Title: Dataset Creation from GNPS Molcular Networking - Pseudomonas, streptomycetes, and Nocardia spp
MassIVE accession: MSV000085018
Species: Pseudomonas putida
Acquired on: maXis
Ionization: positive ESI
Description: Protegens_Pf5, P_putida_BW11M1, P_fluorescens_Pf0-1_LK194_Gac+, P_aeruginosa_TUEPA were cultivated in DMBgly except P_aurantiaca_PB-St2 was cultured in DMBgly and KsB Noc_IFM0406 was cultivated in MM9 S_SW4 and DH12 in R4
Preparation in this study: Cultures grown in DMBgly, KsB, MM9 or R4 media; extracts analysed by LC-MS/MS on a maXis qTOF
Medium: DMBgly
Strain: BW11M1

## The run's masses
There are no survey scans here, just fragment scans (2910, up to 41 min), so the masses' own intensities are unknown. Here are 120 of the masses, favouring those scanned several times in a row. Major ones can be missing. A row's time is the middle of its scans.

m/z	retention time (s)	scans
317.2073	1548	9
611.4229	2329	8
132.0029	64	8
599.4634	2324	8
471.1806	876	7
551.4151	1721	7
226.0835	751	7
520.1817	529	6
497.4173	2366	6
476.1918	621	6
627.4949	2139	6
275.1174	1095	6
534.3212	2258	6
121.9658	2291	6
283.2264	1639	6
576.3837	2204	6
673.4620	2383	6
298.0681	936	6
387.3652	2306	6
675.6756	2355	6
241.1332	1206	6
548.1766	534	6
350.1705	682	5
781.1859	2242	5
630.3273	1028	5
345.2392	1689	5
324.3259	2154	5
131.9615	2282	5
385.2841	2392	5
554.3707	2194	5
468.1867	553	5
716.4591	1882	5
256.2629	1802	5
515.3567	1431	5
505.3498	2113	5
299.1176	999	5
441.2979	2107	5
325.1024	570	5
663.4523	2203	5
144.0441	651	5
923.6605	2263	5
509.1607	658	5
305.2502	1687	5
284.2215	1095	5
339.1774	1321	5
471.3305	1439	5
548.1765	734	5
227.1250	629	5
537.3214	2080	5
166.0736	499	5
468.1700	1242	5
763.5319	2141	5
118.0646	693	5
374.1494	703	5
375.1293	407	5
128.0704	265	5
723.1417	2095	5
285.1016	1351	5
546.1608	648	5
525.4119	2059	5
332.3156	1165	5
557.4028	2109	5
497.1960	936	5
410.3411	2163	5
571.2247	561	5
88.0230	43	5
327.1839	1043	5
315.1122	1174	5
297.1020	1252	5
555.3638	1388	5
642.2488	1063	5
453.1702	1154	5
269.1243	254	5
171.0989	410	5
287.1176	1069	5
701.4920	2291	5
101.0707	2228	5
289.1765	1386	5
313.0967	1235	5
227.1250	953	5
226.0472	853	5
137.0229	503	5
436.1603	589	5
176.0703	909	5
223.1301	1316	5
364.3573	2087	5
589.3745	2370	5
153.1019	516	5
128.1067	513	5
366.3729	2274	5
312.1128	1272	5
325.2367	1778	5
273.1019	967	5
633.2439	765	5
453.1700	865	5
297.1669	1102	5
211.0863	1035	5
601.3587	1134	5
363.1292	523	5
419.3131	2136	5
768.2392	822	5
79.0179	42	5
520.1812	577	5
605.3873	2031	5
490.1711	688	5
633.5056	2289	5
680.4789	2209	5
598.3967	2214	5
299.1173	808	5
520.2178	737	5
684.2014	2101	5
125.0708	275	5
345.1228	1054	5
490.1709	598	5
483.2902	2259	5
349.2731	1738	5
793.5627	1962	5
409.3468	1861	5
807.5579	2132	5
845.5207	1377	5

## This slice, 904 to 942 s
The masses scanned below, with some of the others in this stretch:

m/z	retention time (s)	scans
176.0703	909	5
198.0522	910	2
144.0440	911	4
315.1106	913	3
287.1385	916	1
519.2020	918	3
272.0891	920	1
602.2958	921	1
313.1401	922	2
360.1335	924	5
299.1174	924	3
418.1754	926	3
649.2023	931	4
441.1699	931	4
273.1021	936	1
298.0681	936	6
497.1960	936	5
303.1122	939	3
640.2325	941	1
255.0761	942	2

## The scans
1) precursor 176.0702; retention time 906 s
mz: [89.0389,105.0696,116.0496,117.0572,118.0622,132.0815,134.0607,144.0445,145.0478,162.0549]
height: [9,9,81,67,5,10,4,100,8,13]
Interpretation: Likely formula C10H9NO2 ([M+H]+, ion C10H10NO2+). Likely class: Indoles and derivatives.
Peak assignments:
  162.0549 = C9H8NO2+ (CH2 lost)
  144.0445 = C9H6NO+ (CH4O lost)
  134.0607 = C8H8NO+ (C2H2O lost)
  132.0815 = C9H10N+ (CO2 lost)
  117.0572 = C8H7N+•
  116.0496 = C8H6N+ (C2H4O2 lost)
  105.0696 = C8H9+ (C2HNO2 lost)
  89.0389 = C7H5+ (C3H5NO2 lost)

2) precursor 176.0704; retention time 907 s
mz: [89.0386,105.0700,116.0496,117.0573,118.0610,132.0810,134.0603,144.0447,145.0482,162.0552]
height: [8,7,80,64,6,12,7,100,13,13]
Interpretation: Likely formula C10H9NO2 ([M+H]+, ion C10H10NO2+). Likely class: Indoles and derivatives.
Peak assignments:
  162.0552 = C9H8NO2+ (CH2 lost)
  144.0447 = C9H6NO+ (CH4O lost)
  134.0603 = C8H8NO+ (C2H2O lost)
  132.0810 = C9H10N+ (CO2 lost)
  117.0573 = C8H7N+•
  116.0496 = C8H6N+ (C2H4O2 lost)
  105.0700 = C8H9+ (C2HNO2 lost)
  89.0386 = C7H5+ (C3H5NO2 lost)

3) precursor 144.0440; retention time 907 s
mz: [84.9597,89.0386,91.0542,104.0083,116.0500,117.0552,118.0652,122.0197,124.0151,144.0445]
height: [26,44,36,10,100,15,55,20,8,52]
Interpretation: Composition C9H6NO+; not identified further.

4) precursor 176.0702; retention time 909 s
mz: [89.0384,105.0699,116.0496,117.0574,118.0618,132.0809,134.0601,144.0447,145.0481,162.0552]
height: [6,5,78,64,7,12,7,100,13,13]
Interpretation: Likely formula C10H9NO2 ([M+H]+, ion C10H10NO2+). Likely class: Indoles and derivatives.
Peak assignments:
  162.0552 = C9H8NO2+ (CH2 lost)
  144.0447 = C9H6NO+ (CH4O lost)
  134.0601 = C8H8NO+ (C2H2O lost)
  132.0809 = C9H10N+ (CO2 lost)
  117.0574 = C8H7N+•
  116.0496 = C8H6N+ (C2H4O2 lost)
  105.0699 = C8H9+ (C2HNO2 lost)
  89.0384 = C7H5+ (C3H5NO2 lost)

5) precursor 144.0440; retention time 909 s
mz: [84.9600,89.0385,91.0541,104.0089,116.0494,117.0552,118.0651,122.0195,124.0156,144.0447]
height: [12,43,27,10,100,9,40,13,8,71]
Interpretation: Composition C9H6NO+; not identified further.
Peak assignments:
  144.0447 = precursor
  116.0494 = C8H6N+ (CO lost)
  89.0385 = C7H5+ (C2HNO lost)

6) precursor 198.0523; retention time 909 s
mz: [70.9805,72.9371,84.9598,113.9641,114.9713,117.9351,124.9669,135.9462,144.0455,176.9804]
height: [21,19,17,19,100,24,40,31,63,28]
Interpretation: Elutes with scan 1, and the two masses fit one molecule, C10H9NO2, as [M+H]+ there and [M+Na]+ here. So this ion is probably C10H9NNaO2+.

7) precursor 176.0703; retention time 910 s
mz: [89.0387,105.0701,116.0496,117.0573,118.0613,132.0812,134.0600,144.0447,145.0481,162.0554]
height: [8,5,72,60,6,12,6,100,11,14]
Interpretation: Likely formula C10H9NO2 ([M+H]+, ion C10H10NO2+). Likely class: Indoles and derivatives.
Peak assignments:
  162.0554 = C9H8NO2+ (CH2 lost)
  144.0447 = C9H6NO+ (CH4O lost)
  134.0600 = C8H8NO+ (C2H2O lost)
  132.0812 = C9H10N+ (CO2 lost)
  117.0573 = C8H7N+•
  116.0496 = C8H6N+ (C2H4O2 lost)
  105.0701 = C8H9+ (C2HNO2 lost)
  89.0387 = C7H5+ (C3H5NO2 lost)

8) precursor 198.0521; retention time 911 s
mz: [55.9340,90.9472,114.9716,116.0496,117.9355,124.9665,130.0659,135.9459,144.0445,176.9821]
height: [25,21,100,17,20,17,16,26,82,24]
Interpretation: Appears at about the same time as scan 1, and together they fit one molecule, C10H9NO2, as [M+H]+ there and [M+Na]+ here. The ion is then C10H9NNaO2+.

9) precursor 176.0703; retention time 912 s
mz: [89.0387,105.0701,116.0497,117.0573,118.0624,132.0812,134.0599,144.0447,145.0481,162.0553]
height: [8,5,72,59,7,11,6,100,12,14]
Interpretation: Likely formula C10H9NO2 ([M+H]+, ion C10H10NO2+).
Peak assignments:
  162.0553 = C9H8NO2+ (CH2 lost)
  144.0447 = C9H6NO+ (CH4O lost)
  134.0599 = C8H8NO+ (C2H2O lost)
  132.0812 = C9H10N+ (CO2 lost)
  117.0573 = C8H7N+•
  116.0497 = C8H6N+ (C2H4O2 lost)
  105.0701 = C8H9+ (C2HNO2 lost)
  89.0387 = C7H5+ (C3H5NO2 lost)

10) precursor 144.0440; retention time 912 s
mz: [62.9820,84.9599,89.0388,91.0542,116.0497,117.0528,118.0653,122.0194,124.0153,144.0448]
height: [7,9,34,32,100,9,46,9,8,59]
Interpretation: Composition C9H6NO+; not identified further.
Peak assignments:
  144.0448 = precursor
  116.0497 = C8H6N+ (CO lost)
  89.0388 = C7H5+ (C2HNO lost)

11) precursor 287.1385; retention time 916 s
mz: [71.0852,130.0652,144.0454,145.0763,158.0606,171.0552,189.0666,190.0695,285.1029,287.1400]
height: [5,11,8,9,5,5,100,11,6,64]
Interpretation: Likely formula C16H18N2O3 ([M+H]+, ion C16H19N2O3+).
Peak assignments:
  287.1400 = precursor
  189.0666 = C10H9N2O2+ (C6H10O lost)
  171.0552 = C10H7N2O+
  158.0606 = C10H8NO+
  145.0763 = C9H9N2+
  144.0454 = C9H6NO+
  130.0652 = C9H8N+
  71.0852 = C5H11+

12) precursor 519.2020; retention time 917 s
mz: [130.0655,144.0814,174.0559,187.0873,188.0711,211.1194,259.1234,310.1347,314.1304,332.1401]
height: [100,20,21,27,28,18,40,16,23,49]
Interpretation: Fragments with one fitting formula: 144.0814 C10H10N+, 130.0655 C9H8N+.

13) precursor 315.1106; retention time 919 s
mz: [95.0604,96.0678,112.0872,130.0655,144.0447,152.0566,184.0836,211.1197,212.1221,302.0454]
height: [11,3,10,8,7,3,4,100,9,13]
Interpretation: Fragments with one fitting formula: 130.0655 C9H8N+, 112.0872 C5H10N3+, 95.0604 C5H7N2+. Tentative formulas, best first: C12H19N4O4S+ 0.16.

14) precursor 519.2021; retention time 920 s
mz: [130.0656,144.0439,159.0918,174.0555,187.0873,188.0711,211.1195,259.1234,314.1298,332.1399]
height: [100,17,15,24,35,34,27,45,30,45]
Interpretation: Fragments with one fitting formula: 159.0918 C10H11N2+, 130.0656 C9H8N+.

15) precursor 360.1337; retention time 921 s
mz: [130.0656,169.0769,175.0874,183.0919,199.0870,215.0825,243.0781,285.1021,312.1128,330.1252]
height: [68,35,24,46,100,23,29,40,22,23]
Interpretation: Likely formula C21H17N3O3 ([M+H]+, ion C21H18N3O3+).
Peak assignments:
  330.1252 = C20H16N3O2+ (CH2O lost)
  312.1128 = C20H14N3O+ (CH4O2 lost)
  285.1021 = C19H13N2O+ (C2H5NO2 lost)
  215.0825 = C12H11N2O2+
  199.0870 = C12H11N2O+
  183.0919 = C12H11N2+
  175.0874 = C10H11N2O+
  169.0769 = C11H9N2+
  130.0656 = C9H8N+

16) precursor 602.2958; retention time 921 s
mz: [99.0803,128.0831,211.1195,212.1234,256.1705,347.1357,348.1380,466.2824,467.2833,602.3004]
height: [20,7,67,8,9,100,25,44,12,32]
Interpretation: Fragments with one fitting formula: 99.0803 C6H11O+.

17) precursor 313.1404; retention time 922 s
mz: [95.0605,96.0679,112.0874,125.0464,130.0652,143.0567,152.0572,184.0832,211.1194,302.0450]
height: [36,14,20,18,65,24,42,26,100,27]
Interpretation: Tentative composition C17H22NaO4+. Another ion of the same compound would help confirm this. Much of the strong signal is not assigned to this ion.

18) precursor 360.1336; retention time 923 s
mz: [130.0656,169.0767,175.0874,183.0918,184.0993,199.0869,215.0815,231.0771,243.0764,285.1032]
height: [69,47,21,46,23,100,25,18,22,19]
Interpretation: Composition C21H18N3O3+; not identified further.
Peak assignments:
  285.1032 = C19H13N2O+ (C2H5NO2 lost)
  243.0764 = C13H11N2O3+
  231.0771 = C12H11N2O3+
  215.0815 = C12H11N2O2+
  199.0869 = C12H11N2O+
  184.0993 = C12H12N2+•
  183.0918 = C12H11N2+
  175.0874 = C10H11N2O+
  169.0767 = C11H9N2+
  130.0656 = C9H8N+

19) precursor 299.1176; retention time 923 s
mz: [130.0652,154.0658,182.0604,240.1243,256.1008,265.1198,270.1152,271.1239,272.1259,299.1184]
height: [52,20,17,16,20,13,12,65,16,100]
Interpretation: Likely formula C20H14N2O ([M+H]+, ion C20H15N2O+).
Peak assignments:
  299.1184 = precursor
  271.1239 = C19H15N2+ (CO lost)
  270.1152 = C19H14N2+•
  256.1008 = C18H12N2+•
  182.0604 = C12H8NO+
  154.0658 = C11H8N+
  130.0652 = C9H8N+
Candidates for C20H14N2O [M+H]+, with the chance of each:
  O=C1Cc2c([nH]c3ccccc23)C=Cc2c1[nH]c1ccccc21 (in silico): 9%
  O=C1C(=Cc2c[nH]c3ccccc23)Cc2c1[nH]c1ccccc21 (in silico): 3%
  not listed: 88%

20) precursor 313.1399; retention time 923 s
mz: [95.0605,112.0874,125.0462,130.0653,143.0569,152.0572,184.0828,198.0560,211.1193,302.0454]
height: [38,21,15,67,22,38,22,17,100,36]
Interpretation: Fragments with one fitting formula: 130.0653 C9H8N+, 112.0874 C5H10N3+, 95.0605 C5H7N2+. Tentative formulas, best first: C15H17N6O2+ 0.23.

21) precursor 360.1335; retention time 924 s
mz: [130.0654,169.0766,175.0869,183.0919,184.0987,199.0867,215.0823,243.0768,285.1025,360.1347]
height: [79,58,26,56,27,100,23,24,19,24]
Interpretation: Likely formula C21H17N3O3 ([M+H]+, ion C21H18N3O3+).
Peak assignments:
  360.1347 = precursor
  285.1025 = C19H13N2O+ (C2H5NO2 lost)
  243.0768 = C13H11N2O3+
  215.0823 = C12H11N2O2+
  199.0867 = C12H11N2O+
  183.0919 = C12H11N2+
  175.0869 = C10H11N2O+
  169.0766 = C11H9N2+
  130.0654 = C9H8N+

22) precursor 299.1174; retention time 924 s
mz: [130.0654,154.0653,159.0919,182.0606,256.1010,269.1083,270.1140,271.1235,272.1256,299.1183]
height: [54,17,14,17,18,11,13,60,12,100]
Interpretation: Likely formula C20H14N2O ([M+H]+, ion C20H15N2O+). Likely class: Indoles and derivatives.
Peak assignments:
  299.1183 = precursor
  271.1235 = C19H15N2+ (CO lost)
  269.1083 = C19H13N2+ (CH2O lost)
  182.0606 = C12H8NO+
  154.0653 = C11H8N+
  130.0654 = C9H8N+
Candidates for C20H14N2O [M+H]+, with the chance of each:
  O=C1Cc2c([nH]c3ccccc23)C=Cc2c1[nH]c1ccccc21 (in silico): 9%
  O=C1C(=Cc2c[nH]c3ccccc23)Cc2c1[nH]c1ccccc21 (in silico): 3%
  not listed: 88%

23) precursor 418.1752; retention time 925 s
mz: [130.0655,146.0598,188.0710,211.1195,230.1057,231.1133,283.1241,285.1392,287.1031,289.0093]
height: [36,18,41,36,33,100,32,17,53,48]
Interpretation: Likely formula C24H23N3O4 ([M+H]+, ion C24H24N3O4+).
Peak assignments:
  287.1031 = C15H15N2O4+
  285.1392 = C20H17N2+
  283.1241 = C20H15N2+
  231.1133 = C13H15N2O2+
  230.1057 = C13H14N2O2+•
  188.0710 = C11H10NO2+
  146.0598 = C9H8NO+
  130.0655 = C9H8N+

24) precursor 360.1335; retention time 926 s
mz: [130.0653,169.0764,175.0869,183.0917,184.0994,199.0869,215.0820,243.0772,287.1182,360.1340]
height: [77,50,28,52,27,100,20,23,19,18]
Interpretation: Likely formula C21H17N3O3 ([M+H]+, ion C21H18N3O3+).
Peak assignments:
  360.1340 = precursor
  287.1182 = C19H15N2O+ (C2H3NO2 lost)
  243.0772 = C13H11N2O3+
  215.0820 = C12H11N2O2+
  199.0869 = C12H11N2O+
  184.0994 = C12H12N2+•
  183.0917 = C12H11N2+
  175.0869 = C10H11N2O+
  169.0764 = C11H9N2+
  130.0653 = C9H8N+

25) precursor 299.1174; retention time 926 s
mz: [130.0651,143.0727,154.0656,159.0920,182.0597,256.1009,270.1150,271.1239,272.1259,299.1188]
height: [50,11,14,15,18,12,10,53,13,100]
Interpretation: Likely formula C20H14N2O ([M+H]+, ion C20H15N2O+).
Peak assignments:
  299.1188 = precursor
  271.1239 = C19H15N2+ (CO lost)
  270.1150 = C19H14N2+•
  256.1009 = C18H12N2+•
  182.0597 = C12H8NO+
  154.0656 = C11H8N+
  143.0727 = C10H9N+•
  130.0651 = C9H8N+
Candidates for C20H14N2O [M+H]+, with the chance of each:
  O=C1Cc2c([nH]c3ccccc23)C=Cc2c1[nH]c1ccccc21 (in silico): 9%
  O=C1C(=Cc2c[nH]c3ccccc23)Cc2c1[nH]c1ccccc21 (in silico): 3%
  not listed: 88%

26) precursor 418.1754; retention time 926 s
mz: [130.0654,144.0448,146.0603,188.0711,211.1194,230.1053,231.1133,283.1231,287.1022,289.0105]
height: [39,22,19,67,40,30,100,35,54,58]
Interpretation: Likely formula C24H23N3O4 ([M+H]+, ion C24H24N3O4+).
Peak assignments:
  287.1022 = C15H15N2O4+
  283.1231 = C20H15N2+
  231.1133 = C13H15N2O2+
  230.1053 = C13H14N2O2+•
  188.0711 = C11H10NO2+
  146.0603 = C9H8NO+
  144.0448 = C9H6NO+
  130.0654 = C9H8N+

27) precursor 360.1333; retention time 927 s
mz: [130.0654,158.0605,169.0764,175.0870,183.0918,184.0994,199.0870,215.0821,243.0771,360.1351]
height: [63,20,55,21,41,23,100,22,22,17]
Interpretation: Likely formula C21H17N3O3 ([M+H]+, ion C21H18N3O3+).
Peak assignments:
  360.1351 = precursor
  243.0771 = C13H11N2O3+
  215.0821 = C12H11N2O2+
  199.0870 = C12H11N2O+
  184.0994 = C12H12N2+•
  183.0918 = C12H11N2+
  175.0870 = C10H11N2O+
  169.0764 = C11H9N2+
  158.0605 = C10H8NO+
  130.0654 = C9H8N+

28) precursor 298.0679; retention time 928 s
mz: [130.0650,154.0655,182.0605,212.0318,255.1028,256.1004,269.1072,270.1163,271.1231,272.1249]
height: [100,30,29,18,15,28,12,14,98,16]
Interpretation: Fragments with one fitting formula: 130.0650 C9H8N+.

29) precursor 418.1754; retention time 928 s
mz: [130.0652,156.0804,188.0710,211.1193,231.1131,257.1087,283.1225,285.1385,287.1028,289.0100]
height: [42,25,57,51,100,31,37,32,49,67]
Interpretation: Likely formula C24H23N3O4 ([M+H]+, ion C24H24N3O4+).
Peak assignments:
  287.1028 = C15H15N2O4+
  285.1385 = C20H17N2+
  283.1225 = C20H15N2+
  257.1087 = C18H13N2+
  231.1131 = C13H15N2O2+
  188.0710 = C11H10NO2+
  156.0804 = C11H10N+
  130.0652 = C9H8N+

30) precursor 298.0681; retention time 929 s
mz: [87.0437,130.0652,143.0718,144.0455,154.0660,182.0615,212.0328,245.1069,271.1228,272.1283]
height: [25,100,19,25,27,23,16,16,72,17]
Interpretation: Fragments with one fitting formula: 154.0660 C11H8N+, 130.0652 C9H8N+, 87.0437 C4H7O2+.

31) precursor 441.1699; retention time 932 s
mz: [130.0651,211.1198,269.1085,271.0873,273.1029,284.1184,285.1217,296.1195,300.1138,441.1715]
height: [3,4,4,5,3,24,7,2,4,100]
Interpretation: Fragments with one fitting formula: 130.0651 C9H8N+.

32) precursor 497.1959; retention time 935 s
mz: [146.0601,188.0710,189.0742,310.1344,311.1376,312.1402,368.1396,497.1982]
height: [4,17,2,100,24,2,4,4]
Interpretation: Unassigned.

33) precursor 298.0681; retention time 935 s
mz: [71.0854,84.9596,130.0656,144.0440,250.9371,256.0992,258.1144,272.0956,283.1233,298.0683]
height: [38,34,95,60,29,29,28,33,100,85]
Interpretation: Fragments with one fitting formula: 130.0656 C9H8N+, 71.0854 C5H11+.

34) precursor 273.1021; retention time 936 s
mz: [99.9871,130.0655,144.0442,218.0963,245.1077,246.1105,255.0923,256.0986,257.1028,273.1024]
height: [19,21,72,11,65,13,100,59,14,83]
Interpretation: Likely formula C18H12N2O ([M+H]+, ion C18H13N2O+).
Peak assignments:
  273.1024 = precursor
  255.0923 = C18H11N2+ (H2O lost)
  245.1077 = C17H13N2+ (CO lost)
  218.0963 = C16H12N+ (C2HNO lost)
  144.0442 = C9H6NO+
  130.0655 = C9H8N+

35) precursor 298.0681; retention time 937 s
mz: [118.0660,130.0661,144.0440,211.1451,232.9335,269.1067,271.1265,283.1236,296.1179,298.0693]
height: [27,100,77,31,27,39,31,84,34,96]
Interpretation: Not annotated.

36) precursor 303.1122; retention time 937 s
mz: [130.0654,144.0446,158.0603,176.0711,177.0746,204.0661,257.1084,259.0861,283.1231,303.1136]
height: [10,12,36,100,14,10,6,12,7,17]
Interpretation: Likely formula C19H14N2O2 ([M+H]+, ion C19H15N2O2+).
Peak assignments:
  303.1136 = precursor
  259.0861 = C17H11N2O+ (C2H4O lost)
  257.1084 = C18H13N2+ (CH2O2 lost)
  176.0711 = C10H10NO2+
  158.0603 = C10H8NO+
  144.0446 = C9H6NO+
  130.0654 = C9H8N+

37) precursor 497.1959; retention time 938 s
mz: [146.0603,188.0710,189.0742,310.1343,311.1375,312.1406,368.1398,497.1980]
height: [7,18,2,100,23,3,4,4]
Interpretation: No confident match or formula.

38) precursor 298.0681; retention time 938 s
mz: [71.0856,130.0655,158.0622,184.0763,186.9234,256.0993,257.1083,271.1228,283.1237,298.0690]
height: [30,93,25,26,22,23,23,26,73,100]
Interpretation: Fragments with one fitting formula: 130.0655 C9H8N+, 71.0856 C5H11+.

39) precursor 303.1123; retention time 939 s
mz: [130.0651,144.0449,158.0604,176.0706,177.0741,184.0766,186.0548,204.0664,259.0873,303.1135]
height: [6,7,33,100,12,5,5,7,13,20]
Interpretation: Likely formula C19H14N2O2 ([M+H]+, ion C19H15N2O2+).
Peak assignments:
  303.1135 = precursor
  259.0873 = C17H11N2O+ (C2H4O lost)
  186.0548 = C11H8NO2+
  184.0766 = C12H10NO+
  176.0706 = C10H10NO2+
  158.0604 = C10H8NO+
  144.0449 = C9H6NO+
  130.0651 = C9H8N+

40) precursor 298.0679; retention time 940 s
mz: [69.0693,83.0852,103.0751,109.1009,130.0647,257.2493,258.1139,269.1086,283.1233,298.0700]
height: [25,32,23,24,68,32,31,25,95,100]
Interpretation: Fragments with one fitting formula: 83.0852 C6H11+.

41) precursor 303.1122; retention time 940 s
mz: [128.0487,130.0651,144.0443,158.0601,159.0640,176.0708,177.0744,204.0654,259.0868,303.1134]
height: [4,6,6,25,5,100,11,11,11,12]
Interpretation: Likely formula C19H14N2O2 ([M+H]+, ion C19H15N2O2+).
Peak assignments:
  303.1134 = precursor
  259.0868 = C17H11N2O+ (C2H4O lost)
  176.0708 = C10H10NO2+
  158.0601 = C10H8NO+
  144.0443 = C9H6NO+
  130.0651 = C9H8N+

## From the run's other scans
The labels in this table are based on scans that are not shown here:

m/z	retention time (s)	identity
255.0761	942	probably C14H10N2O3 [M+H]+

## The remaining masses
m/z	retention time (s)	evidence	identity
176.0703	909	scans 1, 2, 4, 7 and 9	probably C10H9NO2 [M+H]+
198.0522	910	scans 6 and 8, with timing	probably [M+Na]+ of the molecule that gives 176.0703 (C10H9NO2)
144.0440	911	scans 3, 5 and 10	probably C9H6NO+
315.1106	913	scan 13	no label
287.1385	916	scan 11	probably C16H18N2O3 [M+H]+
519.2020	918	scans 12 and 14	no label
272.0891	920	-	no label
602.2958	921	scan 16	no label
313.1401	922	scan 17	tentatively C17H22NaO4+ (the spectrum may be mixed)
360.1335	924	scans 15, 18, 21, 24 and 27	probably C21H17N3O3 [M+H]+
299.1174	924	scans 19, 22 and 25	probably C20H14N2O [M+H]+
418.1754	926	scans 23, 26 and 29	probably C24H23N3O4 [M+H]+
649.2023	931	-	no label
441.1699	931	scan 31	no label
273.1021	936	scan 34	probably C18H12N2O [M+H]+
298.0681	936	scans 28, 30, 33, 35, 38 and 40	no label
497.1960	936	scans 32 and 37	no label
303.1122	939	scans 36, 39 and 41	probably C19H14N2O2 [M+H]+
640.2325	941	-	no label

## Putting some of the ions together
- At 909 s, 2 masses probably come from one molecule, C10H9NO2: 176.0703 [M+H]+ and 198.0522 [M+Na]+.